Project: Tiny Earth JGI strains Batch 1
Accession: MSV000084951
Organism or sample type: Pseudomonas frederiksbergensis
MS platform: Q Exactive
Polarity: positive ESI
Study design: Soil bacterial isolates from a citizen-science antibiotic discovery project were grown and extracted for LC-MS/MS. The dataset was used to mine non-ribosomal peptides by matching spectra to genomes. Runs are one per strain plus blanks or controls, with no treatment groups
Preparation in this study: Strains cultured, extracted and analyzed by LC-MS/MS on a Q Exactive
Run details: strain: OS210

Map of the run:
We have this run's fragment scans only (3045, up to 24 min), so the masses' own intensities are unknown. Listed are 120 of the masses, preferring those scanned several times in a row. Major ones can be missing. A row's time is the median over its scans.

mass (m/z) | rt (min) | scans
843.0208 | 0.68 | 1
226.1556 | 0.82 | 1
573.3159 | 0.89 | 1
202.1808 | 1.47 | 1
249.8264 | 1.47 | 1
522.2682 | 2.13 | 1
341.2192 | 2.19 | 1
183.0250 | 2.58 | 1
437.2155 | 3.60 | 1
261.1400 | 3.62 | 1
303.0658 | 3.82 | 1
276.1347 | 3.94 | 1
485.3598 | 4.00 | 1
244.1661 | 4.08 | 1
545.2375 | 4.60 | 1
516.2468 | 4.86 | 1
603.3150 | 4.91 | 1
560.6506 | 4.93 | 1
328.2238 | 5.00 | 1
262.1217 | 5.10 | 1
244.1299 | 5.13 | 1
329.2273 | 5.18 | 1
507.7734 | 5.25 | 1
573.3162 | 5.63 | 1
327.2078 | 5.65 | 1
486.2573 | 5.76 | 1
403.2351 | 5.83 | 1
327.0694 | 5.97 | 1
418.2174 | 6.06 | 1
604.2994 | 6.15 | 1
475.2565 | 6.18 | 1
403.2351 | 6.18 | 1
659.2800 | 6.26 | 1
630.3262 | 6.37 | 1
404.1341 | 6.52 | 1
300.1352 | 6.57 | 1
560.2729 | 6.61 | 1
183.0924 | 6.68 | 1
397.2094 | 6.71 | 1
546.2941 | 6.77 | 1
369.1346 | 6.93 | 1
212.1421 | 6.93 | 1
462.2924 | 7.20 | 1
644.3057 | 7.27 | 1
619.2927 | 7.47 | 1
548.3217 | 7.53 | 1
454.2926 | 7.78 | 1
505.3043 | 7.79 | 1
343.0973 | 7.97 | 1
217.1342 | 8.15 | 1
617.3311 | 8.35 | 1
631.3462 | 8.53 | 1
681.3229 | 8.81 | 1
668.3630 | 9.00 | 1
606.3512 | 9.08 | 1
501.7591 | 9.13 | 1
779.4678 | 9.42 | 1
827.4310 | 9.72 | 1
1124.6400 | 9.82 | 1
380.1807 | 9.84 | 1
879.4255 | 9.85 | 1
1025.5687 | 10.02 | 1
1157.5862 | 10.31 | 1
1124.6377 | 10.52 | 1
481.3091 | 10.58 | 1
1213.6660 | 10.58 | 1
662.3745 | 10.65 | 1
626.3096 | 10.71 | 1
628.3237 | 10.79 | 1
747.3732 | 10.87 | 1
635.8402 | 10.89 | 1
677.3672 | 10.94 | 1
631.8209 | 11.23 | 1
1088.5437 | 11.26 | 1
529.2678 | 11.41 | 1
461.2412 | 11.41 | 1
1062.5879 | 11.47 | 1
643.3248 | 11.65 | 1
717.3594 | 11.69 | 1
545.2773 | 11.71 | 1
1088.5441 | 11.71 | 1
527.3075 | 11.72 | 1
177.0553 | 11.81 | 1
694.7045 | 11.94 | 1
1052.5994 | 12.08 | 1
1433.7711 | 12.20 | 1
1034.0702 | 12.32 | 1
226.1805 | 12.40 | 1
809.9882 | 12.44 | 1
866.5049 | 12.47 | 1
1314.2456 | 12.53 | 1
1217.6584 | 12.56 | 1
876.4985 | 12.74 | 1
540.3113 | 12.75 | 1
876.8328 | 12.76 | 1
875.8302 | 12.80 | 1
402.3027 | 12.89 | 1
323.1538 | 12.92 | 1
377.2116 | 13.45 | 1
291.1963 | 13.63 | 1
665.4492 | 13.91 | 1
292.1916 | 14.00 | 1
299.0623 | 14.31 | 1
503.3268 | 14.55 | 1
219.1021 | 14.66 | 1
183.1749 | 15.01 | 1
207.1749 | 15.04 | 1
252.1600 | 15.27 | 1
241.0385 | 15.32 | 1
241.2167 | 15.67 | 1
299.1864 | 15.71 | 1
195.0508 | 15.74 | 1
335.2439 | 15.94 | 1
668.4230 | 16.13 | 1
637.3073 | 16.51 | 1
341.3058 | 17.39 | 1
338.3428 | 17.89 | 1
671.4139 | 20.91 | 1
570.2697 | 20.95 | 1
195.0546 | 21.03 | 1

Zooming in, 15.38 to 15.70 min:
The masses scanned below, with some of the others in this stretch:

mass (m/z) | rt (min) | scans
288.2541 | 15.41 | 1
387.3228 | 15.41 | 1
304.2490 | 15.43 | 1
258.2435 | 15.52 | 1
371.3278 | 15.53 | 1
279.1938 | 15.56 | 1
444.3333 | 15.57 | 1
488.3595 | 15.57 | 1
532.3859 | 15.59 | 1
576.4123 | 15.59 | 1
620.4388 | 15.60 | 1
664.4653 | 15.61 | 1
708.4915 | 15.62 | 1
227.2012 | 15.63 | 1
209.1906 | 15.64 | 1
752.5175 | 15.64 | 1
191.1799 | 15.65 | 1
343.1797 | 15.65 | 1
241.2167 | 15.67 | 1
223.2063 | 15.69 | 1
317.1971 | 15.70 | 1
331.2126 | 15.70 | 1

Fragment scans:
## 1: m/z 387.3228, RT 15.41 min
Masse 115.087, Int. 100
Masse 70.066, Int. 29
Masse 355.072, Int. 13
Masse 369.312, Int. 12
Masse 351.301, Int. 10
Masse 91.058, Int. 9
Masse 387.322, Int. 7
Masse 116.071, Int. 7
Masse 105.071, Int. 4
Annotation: Assigned ions: 369.312 C21H41N2O3+, 115.087 C5H11N2O+, 70.066 C4H8N+. [M+H]+ of C21H42N2O4; probably 3-hydroxyhexadecanoyl ornithine, CCCCCCCCCCCCCC(O)CC(=O)NC(CCCN)C(=O)O or a near isomer. Estimated probability 0.71. Class: Carboxylic acids and derivatives.
Structure candidates for C21H42N2O4 [M+H]+, most likely first:
  38% 3-hydroxyhexadecanoyl ornithine, CCCCCCCCCCCCCC(O)CC(=O)NC(CCCN)C(=O)O
  62% other

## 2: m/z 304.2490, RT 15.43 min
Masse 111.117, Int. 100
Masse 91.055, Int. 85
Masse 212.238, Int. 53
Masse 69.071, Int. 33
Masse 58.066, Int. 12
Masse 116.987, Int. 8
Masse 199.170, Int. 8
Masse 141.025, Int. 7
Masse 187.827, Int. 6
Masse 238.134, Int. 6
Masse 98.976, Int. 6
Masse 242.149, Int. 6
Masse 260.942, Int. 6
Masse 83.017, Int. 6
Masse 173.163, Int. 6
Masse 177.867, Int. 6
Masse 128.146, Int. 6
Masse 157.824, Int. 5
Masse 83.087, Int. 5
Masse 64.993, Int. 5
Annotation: Assigned ions: 212.238 C14H30N+, 111.117 C8H15+, 91.055 C7H7+, 69.071 C5H9+. Composition C16H34NO4+; not identified further. Estimated probability 0.99.

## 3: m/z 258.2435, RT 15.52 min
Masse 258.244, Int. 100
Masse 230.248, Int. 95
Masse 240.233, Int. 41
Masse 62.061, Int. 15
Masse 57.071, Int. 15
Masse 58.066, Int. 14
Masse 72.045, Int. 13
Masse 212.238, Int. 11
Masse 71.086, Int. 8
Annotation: Assigned ions: 240.233 C15H30NO+, 230.248 C14H32NO+. C15H32NO2+; most likely C15H31NO2 as [M+H]+. No structure assigned. Estimated probability 0.93. Class: Carboxylic acids and derivatives.
Structure candidates for C15H31NO2 [M+H]+, most likely first:
  20% CCCCCCCCCCCCN(C=O)CCO (in silico)
  80% other

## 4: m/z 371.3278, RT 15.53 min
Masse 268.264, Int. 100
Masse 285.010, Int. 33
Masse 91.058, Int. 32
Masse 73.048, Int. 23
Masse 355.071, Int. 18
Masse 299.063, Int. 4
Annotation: Tentative composition C21H43N2O3+. This spectrum alone may not be enough to confirm it. Much of the strong signal is not assigned to this ion.

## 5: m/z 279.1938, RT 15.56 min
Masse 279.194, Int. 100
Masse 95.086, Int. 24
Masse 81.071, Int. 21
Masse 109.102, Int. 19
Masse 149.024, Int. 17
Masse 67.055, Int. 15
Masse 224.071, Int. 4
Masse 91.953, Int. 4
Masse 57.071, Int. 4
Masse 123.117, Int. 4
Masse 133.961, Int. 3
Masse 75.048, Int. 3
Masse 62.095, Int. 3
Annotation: C15H28NaO3+; most likely C15H28O3 as [M+Na]+. No structure assigned. Another ion of the same compound would help confirm this. Estimated probability 0.90.

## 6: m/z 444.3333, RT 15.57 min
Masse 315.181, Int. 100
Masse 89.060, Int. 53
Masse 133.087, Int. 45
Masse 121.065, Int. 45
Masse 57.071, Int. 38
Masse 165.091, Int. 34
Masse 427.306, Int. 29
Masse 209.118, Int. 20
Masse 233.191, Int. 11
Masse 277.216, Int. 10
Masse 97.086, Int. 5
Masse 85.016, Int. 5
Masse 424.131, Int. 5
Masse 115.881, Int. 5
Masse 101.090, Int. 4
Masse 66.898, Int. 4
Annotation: Fragments: 427.306 C24H43O6+, 315.181 C16H27O6+, 209.118 C12H17O3+, 165.091 C10H13O2+, 121.065 C8H9O+, 57.071 C4H9+. [M+NH4]+ of C24H42O6, probably CC(C)(C)CC(C)(C)c1ccc(OCCOCCOCCOCCOCCO)cc1. Estimated probability 0.76. Class: Benzene and substituted derivatives.
Structure candidates for C24H42O6 [M+NH4]+, most likely first:
  76% CC(C)(C)CC(C)(C)c1ccc(OCCOCCOCCOCCOCCO)cc1
  24% other

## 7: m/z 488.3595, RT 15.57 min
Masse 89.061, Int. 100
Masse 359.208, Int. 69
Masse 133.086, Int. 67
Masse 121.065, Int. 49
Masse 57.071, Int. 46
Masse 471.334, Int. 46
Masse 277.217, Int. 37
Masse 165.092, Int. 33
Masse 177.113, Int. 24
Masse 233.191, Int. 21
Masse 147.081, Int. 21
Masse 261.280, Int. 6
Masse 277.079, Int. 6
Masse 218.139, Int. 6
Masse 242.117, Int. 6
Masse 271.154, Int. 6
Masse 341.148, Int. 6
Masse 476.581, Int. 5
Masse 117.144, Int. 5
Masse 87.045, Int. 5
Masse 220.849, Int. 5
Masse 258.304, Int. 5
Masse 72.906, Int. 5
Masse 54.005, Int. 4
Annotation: Peaks explained: 471.334 C26H47O7+, 359.208 C18H31O7+, 121.065 C8H9O+, 57.071 C4H9+. [M+NH4]+ of C26H46O7, probably CC(C)(C)CC(C)(C)c1ccc(OCCOCCOCCOCCOCCOCCO)cc1. Estimated probability 0.77. Class: Benzene and substituted derivatives.
Structure candidates for C26H46O7 [M+NH4]+, most likely first:
  77% CC(C)(C)CC(C)(C)c1ccc(OCCOCCOCCOCCOCCOCCO)cc1
  23% other

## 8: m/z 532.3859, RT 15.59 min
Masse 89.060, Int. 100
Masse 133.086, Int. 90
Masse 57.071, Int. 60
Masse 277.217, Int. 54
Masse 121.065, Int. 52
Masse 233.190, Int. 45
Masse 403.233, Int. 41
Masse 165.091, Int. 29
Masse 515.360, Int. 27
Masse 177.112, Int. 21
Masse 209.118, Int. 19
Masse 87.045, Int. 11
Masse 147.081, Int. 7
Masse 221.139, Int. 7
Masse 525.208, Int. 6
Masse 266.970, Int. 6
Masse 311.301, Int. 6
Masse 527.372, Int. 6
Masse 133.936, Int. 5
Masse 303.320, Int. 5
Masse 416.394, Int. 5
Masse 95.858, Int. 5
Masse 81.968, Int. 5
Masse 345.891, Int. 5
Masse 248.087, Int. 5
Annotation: Fragments: 277.217 C18H29O2+, 233.190 C16H25O+, 121.065 C8H9O+, 57.071 C4H9+. [M+NH4]+ of C28H50O8, probably CC(C)(C)CC(C)(C)c1ccc(OCCOCCOCCOCCOCCOCCOCCO)cc1. Estimated probability 0.76. Class: Benzene and substituted derivatives.
Structure candidates for C28H50O8 [M+NH4]+, most likely first:
  76% CC(C)(C)CC(C)(C)c1ccc(OCCOCCOCCOCCOCCOCCOCCO)cc1
  24% other

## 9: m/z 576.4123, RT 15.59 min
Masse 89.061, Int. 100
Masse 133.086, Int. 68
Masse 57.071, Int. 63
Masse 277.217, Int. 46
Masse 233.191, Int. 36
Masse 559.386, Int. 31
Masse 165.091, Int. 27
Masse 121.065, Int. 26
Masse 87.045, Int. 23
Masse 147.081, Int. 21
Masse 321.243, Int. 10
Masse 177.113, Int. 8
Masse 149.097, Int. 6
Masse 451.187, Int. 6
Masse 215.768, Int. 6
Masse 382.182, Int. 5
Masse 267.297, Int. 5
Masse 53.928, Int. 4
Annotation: Assigned product ions: 277.217 C18H29O2+, 133.086 C6H13O3+, 89.061 C4H9O2+, 57.071 C4H9+. [M+NH4]+ of C30H54O9; best candidate, uncertain: Anapoe-X-114, CC(C)(C)CC(C)(C)c1ccc(OCCOCCOCCOCCOCCOCCOCCOCCO)cc1. Estimated probability 0.53.
Structure candidates for C30H54O9 [M+NH4]+, most likely first:
  53% Anapoe-X-114, CC(C)(C)CC(C)(C)c1ccc(OCCOCCOCCOCCOCCOCCOCCOCCO)cc1
  11% CCCCCCCCc1ccc(OCCOCCOCCOCCOCCOCCOCCOCCO)cc1
  36% other

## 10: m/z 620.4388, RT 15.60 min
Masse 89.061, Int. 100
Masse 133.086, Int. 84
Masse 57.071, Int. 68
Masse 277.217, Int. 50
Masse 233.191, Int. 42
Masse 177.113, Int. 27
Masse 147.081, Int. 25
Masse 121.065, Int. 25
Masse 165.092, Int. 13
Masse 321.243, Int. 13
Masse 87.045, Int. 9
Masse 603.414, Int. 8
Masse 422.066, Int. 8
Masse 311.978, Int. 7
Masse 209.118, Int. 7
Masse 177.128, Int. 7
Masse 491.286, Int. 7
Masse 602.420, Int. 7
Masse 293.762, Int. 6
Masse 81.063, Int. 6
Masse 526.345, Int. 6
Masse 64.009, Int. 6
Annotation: Fragments: 133.086 C6H13O3+, 89.061 C4H9O2+. C32H62NO10+; most likely C32H58O10 as [M+NH4]+. No structure assigned. Estimated probability 0.97.
Structure candidates for C32H58O10 [M+NH4]+, most likely first:
  48% Igepal CA, CC(C)(C)CC(C)(C)c1ccc(OCCOCCOCCOCCOCCOCCOCCOCCOCCO)cc1
  10% CCCCCCCCc1ccc(OCCOCCOCCOCCOCCOCCOCCOCCOCCO)cc1
  42% other

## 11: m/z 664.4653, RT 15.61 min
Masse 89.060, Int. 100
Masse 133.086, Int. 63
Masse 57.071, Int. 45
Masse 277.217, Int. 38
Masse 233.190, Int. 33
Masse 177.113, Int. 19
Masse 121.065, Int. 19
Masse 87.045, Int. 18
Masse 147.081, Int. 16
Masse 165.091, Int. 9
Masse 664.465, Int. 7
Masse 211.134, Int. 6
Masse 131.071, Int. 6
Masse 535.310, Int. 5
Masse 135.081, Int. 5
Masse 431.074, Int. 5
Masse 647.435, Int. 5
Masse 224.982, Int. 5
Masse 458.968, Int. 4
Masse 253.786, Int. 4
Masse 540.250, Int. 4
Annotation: Assigned product ions: 133.086 C6H13O3+, 89.060 C4H9O2+, 57.071 C4H9+. C34H66NO11+; most likely C34H62O11 as [M+NH4]+. No structure assigned. Estimated probability 0.98.
Structure candidates for C34H62O11 [M+NH4]+, most likely first:
  48% Oxtoxynol-10, CC(C)(C)CC(C)(C)c1ccc(OCCOCCOCCOCCOCCOCCOCCOCCOCCOCCO)cc1
  10% CCCCCCCCc1ccc(OCCOCCOCCOCCOCCOCCOCCOCCOCCOCCO)cc1
  42% other

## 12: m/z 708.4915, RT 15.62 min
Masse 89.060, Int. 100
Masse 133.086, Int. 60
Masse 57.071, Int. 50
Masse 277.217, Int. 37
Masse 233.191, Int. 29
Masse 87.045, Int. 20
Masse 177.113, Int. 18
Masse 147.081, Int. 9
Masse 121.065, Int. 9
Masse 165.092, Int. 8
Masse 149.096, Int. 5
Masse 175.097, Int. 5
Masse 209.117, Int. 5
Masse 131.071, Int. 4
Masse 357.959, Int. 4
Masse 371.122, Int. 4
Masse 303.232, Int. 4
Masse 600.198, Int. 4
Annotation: Fragment formulas: 133.086 C6H13O3+, 89.060 C4H9O2+. [M+NH4]+ of C36H66O12, probably Octoxynol-11, CC(C)(C)CC(C)(C)c1ccc(OCCOCCOCCOCCOCCOCCOCCOCCOCCOCCOCCO)cc1. Estimated probability 0.75. Class: Benzene and substituted derivatives.
Structure candidates for C36H66O12 [M+NH4]+, most likely first:
  75% Octoxynol-11, CC(C)(C)CC(C)(C)c1ccc(OCCOCCOCCOCCOCCOCCOCCOCCOCCOCCOCCO)cc1
  3% CCCCCCCCc1ccc(OCCOCCOCCOCCOCCOCCOCCOCCOCCOCCOCCO)cc1
  22% other

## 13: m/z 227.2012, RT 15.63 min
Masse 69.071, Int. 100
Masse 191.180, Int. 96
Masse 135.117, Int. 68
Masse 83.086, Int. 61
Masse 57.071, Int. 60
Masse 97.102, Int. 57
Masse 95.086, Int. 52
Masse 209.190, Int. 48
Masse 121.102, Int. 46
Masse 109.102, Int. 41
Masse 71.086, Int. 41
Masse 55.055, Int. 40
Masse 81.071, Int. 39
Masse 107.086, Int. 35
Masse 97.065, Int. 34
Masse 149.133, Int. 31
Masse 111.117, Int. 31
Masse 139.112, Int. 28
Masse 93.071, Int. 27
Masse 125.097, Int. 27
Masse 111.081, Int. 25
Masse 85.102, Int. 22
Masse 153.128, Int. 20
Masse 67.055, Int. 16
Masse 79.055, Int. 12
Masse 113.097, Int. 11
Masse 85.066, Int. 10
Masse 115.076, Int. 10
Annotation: Assigned ions: 191.180 C14H23+, 83.086 C6H11+, 69.071 C5H9+, 57.071 C4H9+. Composition C14H27O2+; not identified further. Estimated probability 1.00.

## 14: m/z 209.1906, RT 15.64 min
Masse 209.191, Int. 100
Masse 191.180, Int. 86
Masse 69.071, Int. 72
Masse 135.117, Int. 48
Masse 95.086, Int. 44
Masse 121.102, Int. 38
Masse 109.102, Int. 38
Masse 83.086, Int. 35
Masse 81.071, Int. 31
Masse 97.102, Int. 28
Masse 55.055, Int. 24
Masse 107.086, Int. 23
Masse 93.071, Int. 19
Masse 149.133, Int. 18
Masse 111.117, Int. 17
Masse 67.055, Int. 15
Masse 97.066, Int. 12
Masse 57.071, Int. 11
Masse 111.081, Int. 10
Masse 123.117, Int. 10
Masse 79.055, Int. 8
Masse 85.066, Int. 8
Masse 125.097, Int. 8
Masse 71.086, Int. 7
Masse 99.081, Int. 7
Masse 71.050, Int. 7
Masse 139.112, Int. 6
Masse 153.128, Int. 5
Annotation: Fragments: 191.180 C14H23+, 69.071 C5H9+. C14H25O+; most likely C14H26O2 as [M+H-H2O]+. No structure assigned. Estimated probability 0.89. Class: Fatty Acyls.

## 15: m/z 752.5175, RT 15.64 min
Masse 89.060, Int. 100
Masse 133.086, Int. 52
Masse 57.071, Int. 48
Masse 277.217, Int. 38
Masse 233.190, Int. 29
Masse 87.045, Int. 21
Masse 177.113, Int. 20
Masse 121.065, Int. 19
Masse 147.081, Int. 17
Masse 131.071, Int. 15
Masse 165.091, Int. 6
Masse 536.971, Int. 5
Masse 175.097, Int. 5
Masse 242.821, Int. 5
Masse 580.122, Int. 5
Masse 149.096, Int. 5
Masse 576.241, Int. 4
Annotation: Fragments: 133.086 C6H13O3+, 89.060 C4H9O2+. [M+NH4]+ of C38H70O13, probably CC(C)(C)CC(C)(C)c1ccc(OCCOCCOCCOCCOCCOCCOCCOCCOCCOCCOCCOCCO)cc1. Estimated probability 0.74. Class: Benzene and substituted derivatives.
Structure candidates for C38H70O13 [M+NH4]+, most likely first:
  74% CC(C)(C)CC(C)(C)c1ccc(OCCOCCOCCOCCOCCOCCOCCOCCOCCOCCOCCOCCO)cc1
  4% CCCCCCCCc1ccc(OCCOCCOCCOCCOCCOCCOCCOCCOCCOCCOCCOCCO)cc1
  22% other

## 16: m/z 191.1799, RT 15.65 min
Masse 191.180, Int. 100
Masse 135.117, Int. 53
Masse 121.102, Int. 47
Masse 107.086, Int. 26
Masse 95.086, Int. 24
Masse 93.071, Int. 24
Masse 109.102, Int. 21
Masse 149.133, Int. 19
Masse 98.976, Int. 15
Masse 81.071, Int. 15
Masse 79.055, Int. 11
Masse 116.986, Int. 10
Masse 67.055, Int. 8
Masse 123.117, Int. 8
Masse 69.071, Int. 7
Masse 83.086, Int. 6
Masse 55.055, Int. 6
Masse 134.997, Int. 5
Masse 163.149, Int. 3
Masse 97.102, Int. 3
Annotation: Appears at about the same time as scan 14, and the two masses fit one molecule, C14H26O2, as [M+H-H2O]+ there and [M+H-2H2O]+ here. That would make the ion C14H23+.

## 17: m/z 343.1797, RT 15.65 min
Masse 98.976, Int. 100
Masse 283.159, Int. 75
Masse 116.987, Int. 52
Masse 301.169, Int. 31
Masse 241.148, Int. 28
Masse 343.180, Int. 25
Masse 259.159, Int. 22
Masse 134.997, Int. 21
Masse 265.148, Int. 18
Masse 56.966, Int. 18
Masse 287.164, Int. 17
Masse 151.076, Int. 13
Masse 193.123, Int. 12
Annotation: Precursor loses C2H2O to 301.169, C2H4O2 to 283.159.

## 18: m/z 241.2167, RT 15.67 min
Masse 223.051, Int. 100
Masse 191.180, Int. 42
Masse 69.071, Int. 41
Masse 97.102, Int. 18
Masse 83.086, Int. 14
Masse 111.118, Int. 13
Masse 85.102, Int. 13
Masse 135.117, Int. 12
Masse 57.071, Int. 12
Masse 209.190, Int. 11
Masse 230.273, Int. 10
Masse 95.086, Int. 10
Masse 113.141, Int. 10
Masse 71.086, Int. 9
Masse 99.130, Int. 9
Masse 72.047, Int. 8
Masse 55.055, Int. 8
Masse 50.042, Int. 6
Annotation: Peaks explained: 191.180 C14H23+, 69.071 C5H9+. C15H29O2+; most likely C15H28O2 as [M+H]+. No structure assigned. Estimated probability 0.75.
Structure candidates for C15H28O2 [M+H]+, most likely first:
  7% Cyclopentadecanolide, O=C1CCCCCCCCCCCCCCO1
  5% Citronellyl valerate, CCCCC(=O)OCCC(C)CCC=C(C)C
  88% other

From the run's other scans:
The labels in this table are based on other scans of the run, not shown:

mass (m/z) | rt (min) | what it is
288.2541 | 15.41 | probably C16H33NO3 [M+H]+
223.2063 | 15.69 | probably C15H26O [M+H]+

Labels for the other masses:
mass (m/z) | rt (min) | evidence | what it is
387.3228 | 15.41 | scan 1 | likely 3-hydroxyhexadecanoyl ornithine or an isomer, C21H42N2O4 [M+H]+
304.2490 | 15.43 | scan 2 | C16H34NO4+
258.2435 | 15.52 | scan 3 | probably C15H31NO2 [M+H]+
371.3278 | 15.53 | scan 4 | tentatively C21H43N2O3+ (the spectrum may be mixed)
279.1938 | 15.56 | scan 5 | probably C15H28O3 [M+Na]+
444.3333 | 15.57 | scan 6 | likely CC(C)(C)CC(C)(C)c1ccc(OCCOCCOCCOCCOCCO)cc1, C24H42O6 [M+NH4]+, usually a lab contaminant
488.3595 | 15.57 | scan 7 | likely CC(C)(C)CC(C)(C)c1ccc(OCCOCCOCCOCCOCCOCCO)cc1, C26H46O7 [M+NH4]+, usually a lab contaminant
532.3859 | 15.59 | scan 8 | likely CC(C)(C)CC(C)(C)c1ccc(OCCOCCOCCOCCOCCOCCOCCO)cc1, C28H50O8 [M+NH4]+, usually a lab contaminant
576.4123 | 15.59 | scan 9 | tentatively Anapoe-X-114, C30H54O9 [M+NH4]+, usually a lab contaminant
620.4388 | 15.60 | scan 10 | probably C32H58O10 [M+NH4]+, in a PEG-type series, so probably a contaminant
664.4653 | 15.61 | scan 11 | probably C34H62O11 [M+NH4]+, in a PEG-type series, so probably a contaminant
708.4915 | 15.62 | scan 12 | likely Octoxynol-11, C36H66O12 [M+NH4]+, usually a lab contaminant
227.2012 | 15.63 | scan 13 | C14H27O2+
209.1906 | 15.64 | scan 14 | probably C14H26O2 [M+H-H2O]+
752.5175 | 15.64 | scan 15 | likely CC(C)(C)CC(C)(C)c1ccc(OCCOCCOCCOCCOCCOCCOCCOCCOCCOCCOCCOCCO)cc1, C38H70O13 [M+NH4]+, usually a lab contaminant
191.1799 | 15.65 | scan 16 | C14H23+
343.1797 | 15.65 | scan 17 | not assigned
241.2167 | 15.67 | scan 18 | probably C15H28O2 [M+H]+
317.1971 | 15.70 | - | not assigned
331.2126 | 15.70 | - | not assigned